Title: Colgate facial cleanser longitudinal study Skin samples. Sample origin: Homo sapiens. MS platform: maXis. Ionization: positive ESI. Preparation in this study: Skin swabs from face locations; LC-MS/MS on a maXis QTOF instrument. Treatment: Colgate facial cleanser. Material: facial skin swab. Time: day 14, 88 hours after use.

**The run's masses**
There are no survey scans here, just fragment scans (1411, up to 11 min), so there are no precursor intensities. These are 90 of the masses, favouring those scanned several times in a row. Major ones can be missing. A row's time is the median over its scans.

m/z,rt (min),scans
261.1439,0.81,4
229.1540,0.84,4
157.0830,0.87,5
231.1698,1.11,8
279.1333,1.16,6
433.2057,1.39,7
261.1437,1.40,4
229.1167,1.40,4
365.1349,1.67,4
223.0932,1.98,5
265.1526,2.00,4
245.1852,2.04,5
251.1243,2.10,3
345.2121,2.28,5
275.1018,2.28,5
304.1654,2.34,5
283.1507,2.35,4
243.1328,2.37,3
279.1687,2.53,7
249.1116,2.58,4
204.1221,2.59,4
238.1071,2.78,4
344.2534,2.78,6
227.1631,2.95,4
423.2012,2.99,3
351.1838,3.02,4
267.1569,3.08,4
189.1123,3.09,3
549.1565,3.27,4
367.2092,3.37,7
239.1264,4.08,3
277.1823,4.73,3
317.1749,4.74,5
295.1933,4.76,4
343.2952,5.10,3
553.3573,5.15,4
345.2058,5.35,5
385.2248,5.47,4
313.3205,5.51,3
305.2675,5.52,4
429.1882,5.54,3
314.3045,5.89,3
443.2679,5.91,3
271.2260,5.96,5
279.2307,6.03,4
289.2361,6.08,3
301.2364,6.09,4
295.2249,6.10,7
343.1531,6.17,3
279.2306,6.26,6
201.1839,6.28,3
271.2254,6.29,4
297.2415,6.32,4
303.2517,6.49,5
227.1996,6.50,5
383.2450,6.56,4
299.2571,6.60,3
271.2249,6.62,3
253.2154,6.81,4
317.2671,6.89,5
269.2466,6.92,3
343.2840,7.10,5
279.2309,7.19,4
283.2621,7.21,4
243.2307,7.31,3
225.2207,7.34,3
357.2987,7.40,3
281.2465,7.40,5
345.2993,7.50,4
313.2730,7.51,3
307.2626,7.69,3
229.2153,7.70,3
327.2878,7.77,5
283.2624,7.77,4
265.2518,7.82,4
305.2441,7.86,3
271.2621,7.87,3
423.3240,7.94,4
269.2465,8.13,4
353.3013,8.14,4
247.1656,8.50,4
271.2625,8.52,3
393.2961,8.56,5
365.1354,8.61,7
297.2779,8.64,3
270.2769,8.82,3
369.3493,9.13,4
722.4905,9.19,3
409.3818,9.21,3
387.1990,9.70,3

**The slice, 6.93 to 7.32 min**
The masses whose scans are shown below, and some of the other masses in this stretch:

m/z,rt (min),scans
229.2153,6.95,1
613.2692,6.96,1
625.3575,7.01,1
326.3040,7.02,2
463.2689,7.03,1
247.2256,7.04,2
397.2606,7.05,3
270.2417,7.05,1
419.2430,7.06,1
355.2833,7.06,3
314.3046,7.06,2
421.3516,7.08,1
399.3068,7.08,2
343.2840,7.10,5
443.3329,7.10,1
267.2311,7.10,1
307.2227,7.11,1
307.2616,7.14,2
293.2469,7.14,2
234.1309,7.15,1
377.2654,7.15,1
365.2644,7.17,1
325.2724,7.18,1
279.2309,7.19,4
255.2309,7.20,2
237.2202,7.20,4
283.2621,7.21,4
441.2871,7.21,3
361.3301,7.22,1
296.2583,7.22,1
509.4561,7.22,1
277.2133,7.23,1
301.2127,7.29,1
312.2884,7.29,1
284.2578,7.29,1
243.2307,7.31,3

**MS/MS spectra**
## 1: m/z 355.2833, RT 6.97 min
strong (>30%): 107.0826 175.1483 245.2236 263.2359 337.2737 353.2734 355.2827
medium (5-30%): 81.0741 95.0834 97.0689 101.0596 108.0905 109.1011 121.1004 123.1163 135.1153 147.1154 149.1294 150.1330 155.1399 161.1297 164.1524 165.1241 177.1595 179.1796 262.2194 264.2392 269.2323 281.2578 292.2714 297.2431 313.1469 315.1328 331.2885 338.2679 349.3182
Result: A weak lead: MG 18:2, C21H38O4, [M+H]+. Estimated probability 0.69.
Fragment ions:
101.0596 C5H9O2+
109.1011 C8H13+
121.1004 C9H13+
123.1163 C9H15+
135.1153 C10H15+
147.1154 C11H15+
175.1483 C13H19+
179.1796 C13H23+
245.2236 C18H29+
263.2359 C18H31O+ (C3H8O3 lost)
297.2431 C18H33O3+ (C3H6O lost)
337.2737 C21H37O3+ (H2O lost)
355.2827 C21H39O4+ (precursor)

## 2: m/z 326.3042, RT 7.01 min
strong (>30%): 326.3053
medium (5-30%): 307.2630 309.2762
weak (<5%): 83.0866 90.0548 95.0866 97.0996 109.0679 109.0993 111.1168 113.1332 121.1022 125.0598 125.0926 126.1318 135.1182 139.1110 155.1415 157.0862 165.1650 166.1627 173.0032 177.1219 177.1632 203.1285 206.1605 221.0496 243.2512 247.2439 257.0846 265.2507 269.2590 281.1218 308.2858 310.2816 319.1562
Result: Ion C20H40NO2+, likely [M+H]+ of C20H39NO2; structure open.

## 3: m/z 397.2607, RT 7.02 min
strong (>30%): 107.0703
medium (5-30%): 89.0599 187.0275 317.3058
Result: Tentatively 2-(2-pentadecoxyethoxy)ethyl hydrogen sulfate, CCCCCCCCCCCCCCCOCCOCCOS(=O)(=O)O or a related isomer (C19H40O6S, [M+H]+). Estimated probability 0.62.
Fragment ions:
89.0599 C4H9O2+
107.0703 C4H11O3+
187.0275 C4H11O6S+
317.3058 C19H41O3+ (SO3 lost)

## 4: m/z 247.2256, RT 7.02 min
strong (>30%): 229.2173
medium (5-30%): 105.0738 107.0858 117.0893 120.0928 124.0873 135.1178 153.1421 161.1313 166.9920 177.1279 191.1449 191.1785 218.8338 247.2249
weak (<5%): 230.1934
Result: Ion formula probably C14H31O3+. A better scan would help confirm this.

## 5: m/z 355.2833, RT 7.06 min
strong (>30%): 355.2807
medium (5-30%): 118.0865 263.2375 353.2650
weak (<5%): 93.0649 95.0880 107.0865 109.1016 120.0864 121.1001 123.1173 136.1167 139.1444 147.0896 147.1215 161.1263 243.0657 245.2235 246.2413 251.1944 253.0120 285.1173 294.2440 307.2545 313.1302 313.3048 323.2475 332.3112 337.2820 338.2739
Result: A weak lead: MG 18:2, C21H38O4, [M+H]+.

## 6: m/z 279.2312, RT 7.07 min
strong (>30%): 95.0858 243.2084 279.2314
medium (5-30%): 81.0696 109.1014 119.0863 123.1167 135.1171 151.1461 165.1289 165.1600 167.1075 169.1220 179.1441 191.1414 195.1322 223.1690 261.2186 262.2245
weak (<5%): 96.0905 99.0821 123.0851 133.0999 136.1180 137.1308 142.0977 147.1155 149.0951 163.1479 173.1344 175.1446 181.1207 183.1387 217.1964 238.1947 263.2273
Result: The ion is C18H31O2+. Estimated probability 1.00.
Fragment ions:
81.0696 C6H9+
95.0858 C7H11+
109.1014 C8H13+
119.0863 C9H11+
123.1167 C9H15+
133.0999 C10H13+
135.1171 C10H15+
137.1308 C10H17+
147.1155 C11H15+
149.0951 C10H13O+
163.1479 C12H19+
169.1220 C10H17O2+
181.1207 C11H17O2+ (C7H14 lost)
191.1414 C13H19O+ (C5H12O lost)
223.1690 C14H23O2+ (C4H8 lost)
243.2084 C18H27+ (2 H2O lost)
261.2186 C18H29O+ (H2O lost)
279.2314 C18H31O2+ (precursor)

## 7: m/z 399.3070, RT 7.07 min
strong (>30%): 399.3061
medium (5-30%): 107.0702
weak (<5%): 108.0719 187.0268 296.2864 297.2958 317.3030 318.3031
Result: Ion C21H44NaO5+, likely [M+Na]+ of C21H44O5; structure open. This ion alone may not settle the call. Estimated probability 0.90.
Fragment ions:
107.0702 C4H11O3+
317.3030 C19H41O3+ (C2H3NaO2 lost)
399.3061 C21H44NaO5+ (precursor)

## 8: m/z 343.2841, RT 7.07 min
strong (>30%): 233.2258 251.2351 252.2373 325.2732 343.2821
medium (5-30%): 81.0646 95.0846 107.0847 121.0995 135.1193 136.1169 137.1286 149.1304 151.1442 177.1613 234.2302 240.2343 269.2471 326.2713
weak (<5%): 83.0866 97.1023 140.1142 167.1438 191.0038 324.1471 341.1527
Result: Likely the lipid MG 17:1 (C20H38O4, [M+H]+). A better scan would help confirm this. Estimated probability 0.70.
Fragment ions:
95.0846 C7H11+
107.0847 C8H11+
121.0995 C9H13+
233.2258 C17H29+
251.2351 C17H31O+ (C3H8O3 lost)
269.2471 C17H33O2+ (C3H6O2 lost)
325.2732 C20H37O3+ (H2O lost)
343.2821 C20H39O4+ (precursor)

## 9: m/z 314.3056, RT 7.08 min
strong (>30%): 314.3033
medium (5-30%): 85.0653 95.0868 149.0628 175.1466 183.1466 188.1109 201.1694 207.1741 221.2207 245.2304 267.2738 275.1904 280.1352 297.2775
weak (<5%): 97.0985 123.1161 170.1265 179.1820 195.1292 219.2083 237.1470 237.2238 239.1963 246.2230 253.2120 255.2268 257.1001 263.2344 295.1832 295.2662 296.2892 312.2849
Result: Ion formula probably C19H40NO2+.

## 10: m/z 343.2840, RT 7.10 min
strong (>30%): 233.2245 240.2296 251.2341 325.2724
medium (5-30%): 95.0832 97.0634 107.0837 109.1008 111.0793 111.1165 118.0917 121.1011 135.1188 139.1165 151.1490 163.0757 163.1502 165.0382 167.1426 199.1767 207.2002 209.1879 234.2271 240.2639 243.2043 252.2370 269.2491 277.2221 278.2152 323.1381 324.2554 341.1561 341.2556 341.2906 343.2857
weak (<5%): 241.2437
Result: Ion C20H39O4+, likely [M+H]+ of C20H38O4; structure open. Estimated probability 0.92. Likely class: Glycerolipids.
Fragment ions:
97.0634 C6H9O+
109.1008 C8H13+
111.0793 C7H11O+
111.1165 C8H15+
121.1011 C9H13+
167.1426 C11H19O+
209.1879 C14H25O+
233.2245 C17H29+
251.2341 C17H31O+ (C3H8O3 lost)
325.2724 C20H37O3+ (H2O lost)
343.2857 C20H39O4+ (precursor)

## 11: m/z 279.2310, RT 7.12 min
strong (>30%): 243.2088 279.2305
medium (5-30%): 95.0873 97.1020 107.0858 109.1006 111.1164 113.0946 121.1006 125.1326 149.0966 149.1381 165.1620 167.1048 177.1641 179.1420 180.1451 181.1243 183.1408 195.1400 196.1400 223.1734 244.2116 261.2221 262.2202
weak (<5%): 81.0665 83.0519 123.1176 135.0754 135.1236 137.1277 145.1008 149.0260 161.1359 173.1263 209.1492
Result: The ion is C18H31O2+. Estimated probability 1.00.
Fragment ions:
97.1020 C7H13+
107.0858 C8H11+
109.1006 C8H13+
111.1164 C8H15+
113.0946 C7H13O+
121.1006 C9H13+
123.1176 C9H15+
125.1326 C9H17+
145.1008 C11H13+
149.0966 C10H13O+
165.1620 C12H21+
167.1048 C10H15O2+
177.1641 C13H21+
179.1420 C12H19O+
243.2088 C18H27+ (2 H2O lost)
261.2221 C18H29O+ (H2O lost)
279.2305 C18H31O2+ (precursor)

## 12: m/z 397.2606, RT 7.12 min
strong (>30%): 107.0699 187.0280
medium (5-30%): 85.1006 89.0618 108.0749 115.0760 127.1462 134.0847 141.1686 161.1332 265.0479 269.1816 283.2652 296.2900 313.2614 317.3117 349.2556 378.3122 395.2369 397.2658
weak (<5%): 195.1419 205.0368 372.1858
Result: Ion formula probably C19H41O6S+. A better scan would help confirm this. Estimated probability 0.80.
Chance of each structure for C19H40O6S [M+H]+:
15% CCCCCCCCCCCC(CCS(=O)(=O)O)COCCOCCO
11% CCCCCCC(CCCC)COCCOCCOCCCS(=O)(=O)O
3% 2-(2-pentadecoxyethoxy)ethyl hydrogen sulfate, CCCCCCCCCCCCCCCOCCOCCOS(=O)(=O)O
71% not listed
Fragment ions:
85.1006 C6H13+
107.0699 C4H11O3+
115.0760 C6H11O2+
349.2556 C18H37O6+ (CH4S lost)

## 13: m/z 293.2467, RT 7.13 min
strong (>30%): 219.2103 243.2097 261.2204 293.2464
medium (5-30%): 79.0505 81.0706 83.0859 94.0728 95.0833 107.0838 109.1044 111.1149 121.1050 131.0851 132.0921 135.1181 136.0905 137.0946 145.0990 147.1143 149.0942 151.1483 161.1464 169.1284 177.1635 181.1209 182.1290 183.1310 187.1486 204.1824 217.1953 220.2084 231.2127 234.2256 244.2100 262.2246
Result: Ion C19H33O2+, likely [M+H]+ of C19H32O2; structure open. Estimated probability 0.76. Likely class: Fatty Acyls.
Fragment ions:
81.0706 C6H9+
83.0859 C6H11+
107.0838 C8H11+
131.0851 C10H11+
137.0946 C9H13O+
149.0942 C10H13O+
151.1483 C11H19+
177.1635 C13H21+
181.1209 C11H17O2+
217.1953 C16H25+ (C3H8O2 lost)
219.2103 C16H27+ (C3H6O2 lost)
243.2097 C18H27+
261.2204 C18H29O+ (CH4O lost)
293.2464 C19H33O2+ (precursor)

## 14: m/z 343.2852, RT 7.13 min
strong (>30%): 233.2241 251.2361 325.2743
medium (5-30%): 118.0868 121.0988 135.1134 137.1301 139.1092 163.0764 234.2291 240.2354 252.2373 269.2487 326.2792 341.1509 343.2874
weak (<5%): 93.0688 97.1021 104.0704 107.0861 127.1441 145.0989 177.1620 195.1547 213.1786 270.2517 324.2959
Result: A weak lead: MG 17:1, C20H38O4, [M+H]+. A better scan would help confirm this. Estimated probability 0.54.
Fragment ions:
93.0688 C7H9+
107.0861 C8H11+
177.1620 C13H21+
233.2241 C17H29+
251.2361 C17H31O+ (C3H8O3 lost)
325.2743 C20H37O3+ (H2O lost)

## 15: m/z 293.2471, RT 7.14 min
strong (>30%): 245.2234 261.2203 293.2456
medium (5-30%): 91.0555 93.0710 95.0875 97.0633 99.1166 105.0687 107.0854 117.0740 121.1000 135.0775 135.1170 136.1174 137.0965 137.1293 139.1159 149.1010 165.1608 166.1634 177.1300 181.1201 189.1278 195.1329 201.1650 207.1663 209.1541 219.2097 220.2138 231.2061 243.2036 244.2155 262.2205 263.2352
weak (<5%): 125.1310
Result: A weak lead: FA 18:3 methyl ester, C19H32O2, [M+H]+. Estimated probability 0.58.
Fragment ions:
97.0633 C6H9O+
99.1166 C7H15+
105.0687 C8H9+
107.0854 C8H11+
121.1000 C9H13+
125.1310 C9H17+
135.1170 C10H15+
137.0965 C9H13O+
181.1201 C11H17O2+
209.1541 C13H21O2+ (C6H12 lost)
219.2097 C16H27+ (C3H6O2 lost)
245.2234 C18H29+ (CH4O2 lost)
261.2203 C18H29O+ (CH4O lost)
263.2352 C18H31O+ (CH2O lost)
293.2456 C19H33O2+ (precursor)

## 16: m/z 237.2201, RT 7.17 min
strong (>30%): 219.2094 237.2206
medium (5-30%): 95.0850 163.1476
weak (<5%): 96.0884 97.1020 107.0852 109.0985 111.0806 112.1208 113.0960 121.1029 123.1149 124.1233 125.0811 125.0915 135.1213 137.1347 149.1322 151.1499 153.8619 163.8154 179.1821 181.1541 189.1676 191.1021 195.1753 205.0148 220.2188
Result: The ion is C16H29O+. Estimated probability 1.00.
Fragment ions:
95.0850 C7H11+
97.1020 C7H13+
107.0852 C8H11+
111.0806 C7H11O+
113.0960 C7H13O+
149.1322 C11H17+ (C5H12O lost)
163.1476 C12H19+ (C4H10O lost)
219.2094 C16H27+ (H2O lost)
237.2206 C16H29O+ (precursor)

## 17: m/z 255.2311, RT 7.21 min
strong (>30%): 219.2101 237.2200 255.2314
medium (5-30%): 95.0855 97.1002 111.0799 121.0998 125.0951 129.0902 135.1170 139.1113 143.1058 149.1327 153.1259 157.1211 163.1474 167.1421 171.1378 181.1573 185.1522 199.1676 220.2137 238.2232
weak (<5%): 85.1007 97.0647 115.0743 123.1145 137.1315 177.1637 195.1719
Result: The ion is C16H31O2+. Estimated probability 1.00.
Fragment ions:
85.1007 C6H13+
95.0855 C7H11+
97.0647 C6H9O+
97.1002 C7H13+
111.0799 C7H11O+
115.0743 C6H11O2+
121.0998 C9H13+
125.0951 C8H13O+
129.0902 C7H13O2+
135.1170 C10H15+
137.1315 C10H17+
139.1113 C9H15O+
143.1058 C8H15O2+
153.1259 C10H17O+
157.1211 C9H17O2+ (C7H14 lost)
167.1421 C11H19O+ (C5H12O lost)
171.1378 C10H19O2+ (C6H12 lost)
177.1637 C13H21+
181.1573 C12H21O+ (C4H10O lost)
185.1522 C11H21O2+ (C5H10 lost)
195.1719 C13H23O+ (C3H8O lost)
199.1676 C12H23O2+ (C4H8 lost)
219.2101 C16H27+ (2 H2O lost)
237.2200 C16H29O+ (H2O lost)
255.2314 C16H31O2+ (precursor)

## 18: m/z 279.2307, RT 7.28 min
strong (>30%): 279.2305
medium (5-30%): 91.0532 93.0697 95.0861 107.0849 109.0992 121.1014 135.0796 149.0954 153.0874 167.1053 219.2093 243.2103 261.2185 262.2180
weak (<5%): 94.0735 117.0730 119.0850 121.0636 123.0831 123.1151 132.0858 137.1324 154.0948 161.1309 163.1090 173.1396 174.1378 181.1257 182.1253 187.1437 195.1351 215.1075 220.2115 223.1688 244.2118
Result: The ion is C18H31O2+. Estimated probability 1.00. Likely class: Fatty Acyls.
Fragment ions:
91.0532 C7H7+
93.0697 C7H9+
95.0861 C7H11+
107.0849 C8H11+
119.0850 C9H11+
121.0636 C8H9O+
121.1014 C9H13+
123.1151 C9H15+
135.0796 C9H11O+
137.1324 C10H17+
149.0954 C10H13O+
161.1309 C12H17+
167.1053 C10H15O2+
219.2093 C16H27+ (C2H4O2 lost)
223.1688 C14H23O2+ (C4H8 lost)
243.2103 C18H27+ (2 H2O lost)
261.2185 C18H29O+ (H2O lost)
279.2305 C18H31O2+ (precursor)

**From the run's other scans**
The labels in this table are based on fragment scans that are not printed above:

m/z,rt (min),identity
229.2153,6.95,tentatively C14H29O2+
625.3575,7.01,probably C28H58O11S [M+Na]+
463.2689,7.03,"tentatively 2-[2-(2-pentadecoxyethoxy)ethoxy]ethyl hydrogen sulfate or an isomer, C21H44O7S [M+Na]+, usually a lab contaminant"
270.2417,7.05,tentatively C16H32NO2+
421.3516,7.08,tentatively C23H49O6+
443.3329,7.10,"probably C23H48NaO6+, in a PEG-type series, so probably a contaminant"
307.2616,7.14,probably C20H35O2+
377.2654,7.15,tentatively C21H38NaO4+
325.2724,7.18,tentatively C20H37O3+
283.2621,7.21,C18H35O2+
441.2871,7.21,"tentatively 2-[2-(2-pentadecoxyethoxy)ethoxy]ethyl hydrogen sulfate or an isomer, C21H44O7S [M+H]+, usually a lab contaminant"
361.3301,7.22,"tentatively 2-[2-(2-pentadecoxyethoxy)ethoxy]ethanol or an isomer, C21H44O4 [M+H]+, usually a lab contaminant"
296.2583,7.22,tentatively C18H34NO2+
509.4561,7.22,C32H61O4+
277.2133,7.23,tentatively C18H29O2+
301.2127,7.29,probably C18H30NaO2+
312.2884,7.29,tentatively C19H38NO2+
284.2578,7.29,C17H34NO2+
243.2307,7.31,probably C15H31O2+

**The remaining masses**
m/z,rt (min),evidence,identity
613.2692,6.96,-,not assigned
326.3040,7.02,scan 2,probably C20H39NO2 [M+H]+
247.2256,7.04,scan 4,tentatively C14H31O3+
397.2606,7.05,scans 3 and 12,"tentatively 2-(2-pentadecoxyethoxy)ethyl hydrogen sulfate or an isomer, C19H40O6S [M+H]+, usually a lab contaminant"
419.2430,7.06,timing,"probably [M+Na]+ of the molecule that gives 397.2606 (C19H40O6S), usually a lab contaminant"
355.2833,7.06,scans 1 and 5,"tentatively MG 18:2, C21H38O4 [M+H]+, though it lies in a PEG-type series"
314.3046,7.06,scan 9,tentatively C19H40NO2+
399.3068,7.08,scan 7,"probably C21H44O5 [M+Na]+, in a PEG-type series, so probably a contaminant"
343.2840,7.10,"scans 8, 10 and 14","likely MG 17:1, C20H38O4 [M+H]+"
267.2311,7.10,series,"likely a PEG-type polymer or detergent, one of a series with steps of C2H4O"
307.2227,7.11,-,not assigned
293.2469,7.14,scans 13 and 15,"tentatively FA 18:3 methyl ester, C19H32O2 [M+H]+"
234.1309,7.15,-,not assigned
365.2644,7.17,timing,probably [M+Na]+ of the molecule that gives 343.2840 (likely MG 17:1)
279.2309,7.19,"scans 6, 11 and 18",C18H31O2+
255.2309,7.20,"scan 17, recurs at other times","C16H31O2+ (perhaps background, or a peak's tail)"
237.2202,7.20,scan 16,C16H29O+

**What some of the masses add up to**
- At 7.05 min, 2 masses probably come from one molecule, tentatively 2-(2-pentadecoxyethoxy)ethyl hydrogen sulfate or an isomer (C19H40O6S), usually a lab contaminant: 397.2606 [M+H]+ and 419.2430 [M+Na]+.
- At 7.10 min, 2 masses probably come from one molecule, likely MG 17:1 (C20H38O4): 343.2840 [M+H]+ and 365.2644 [M+Na]+.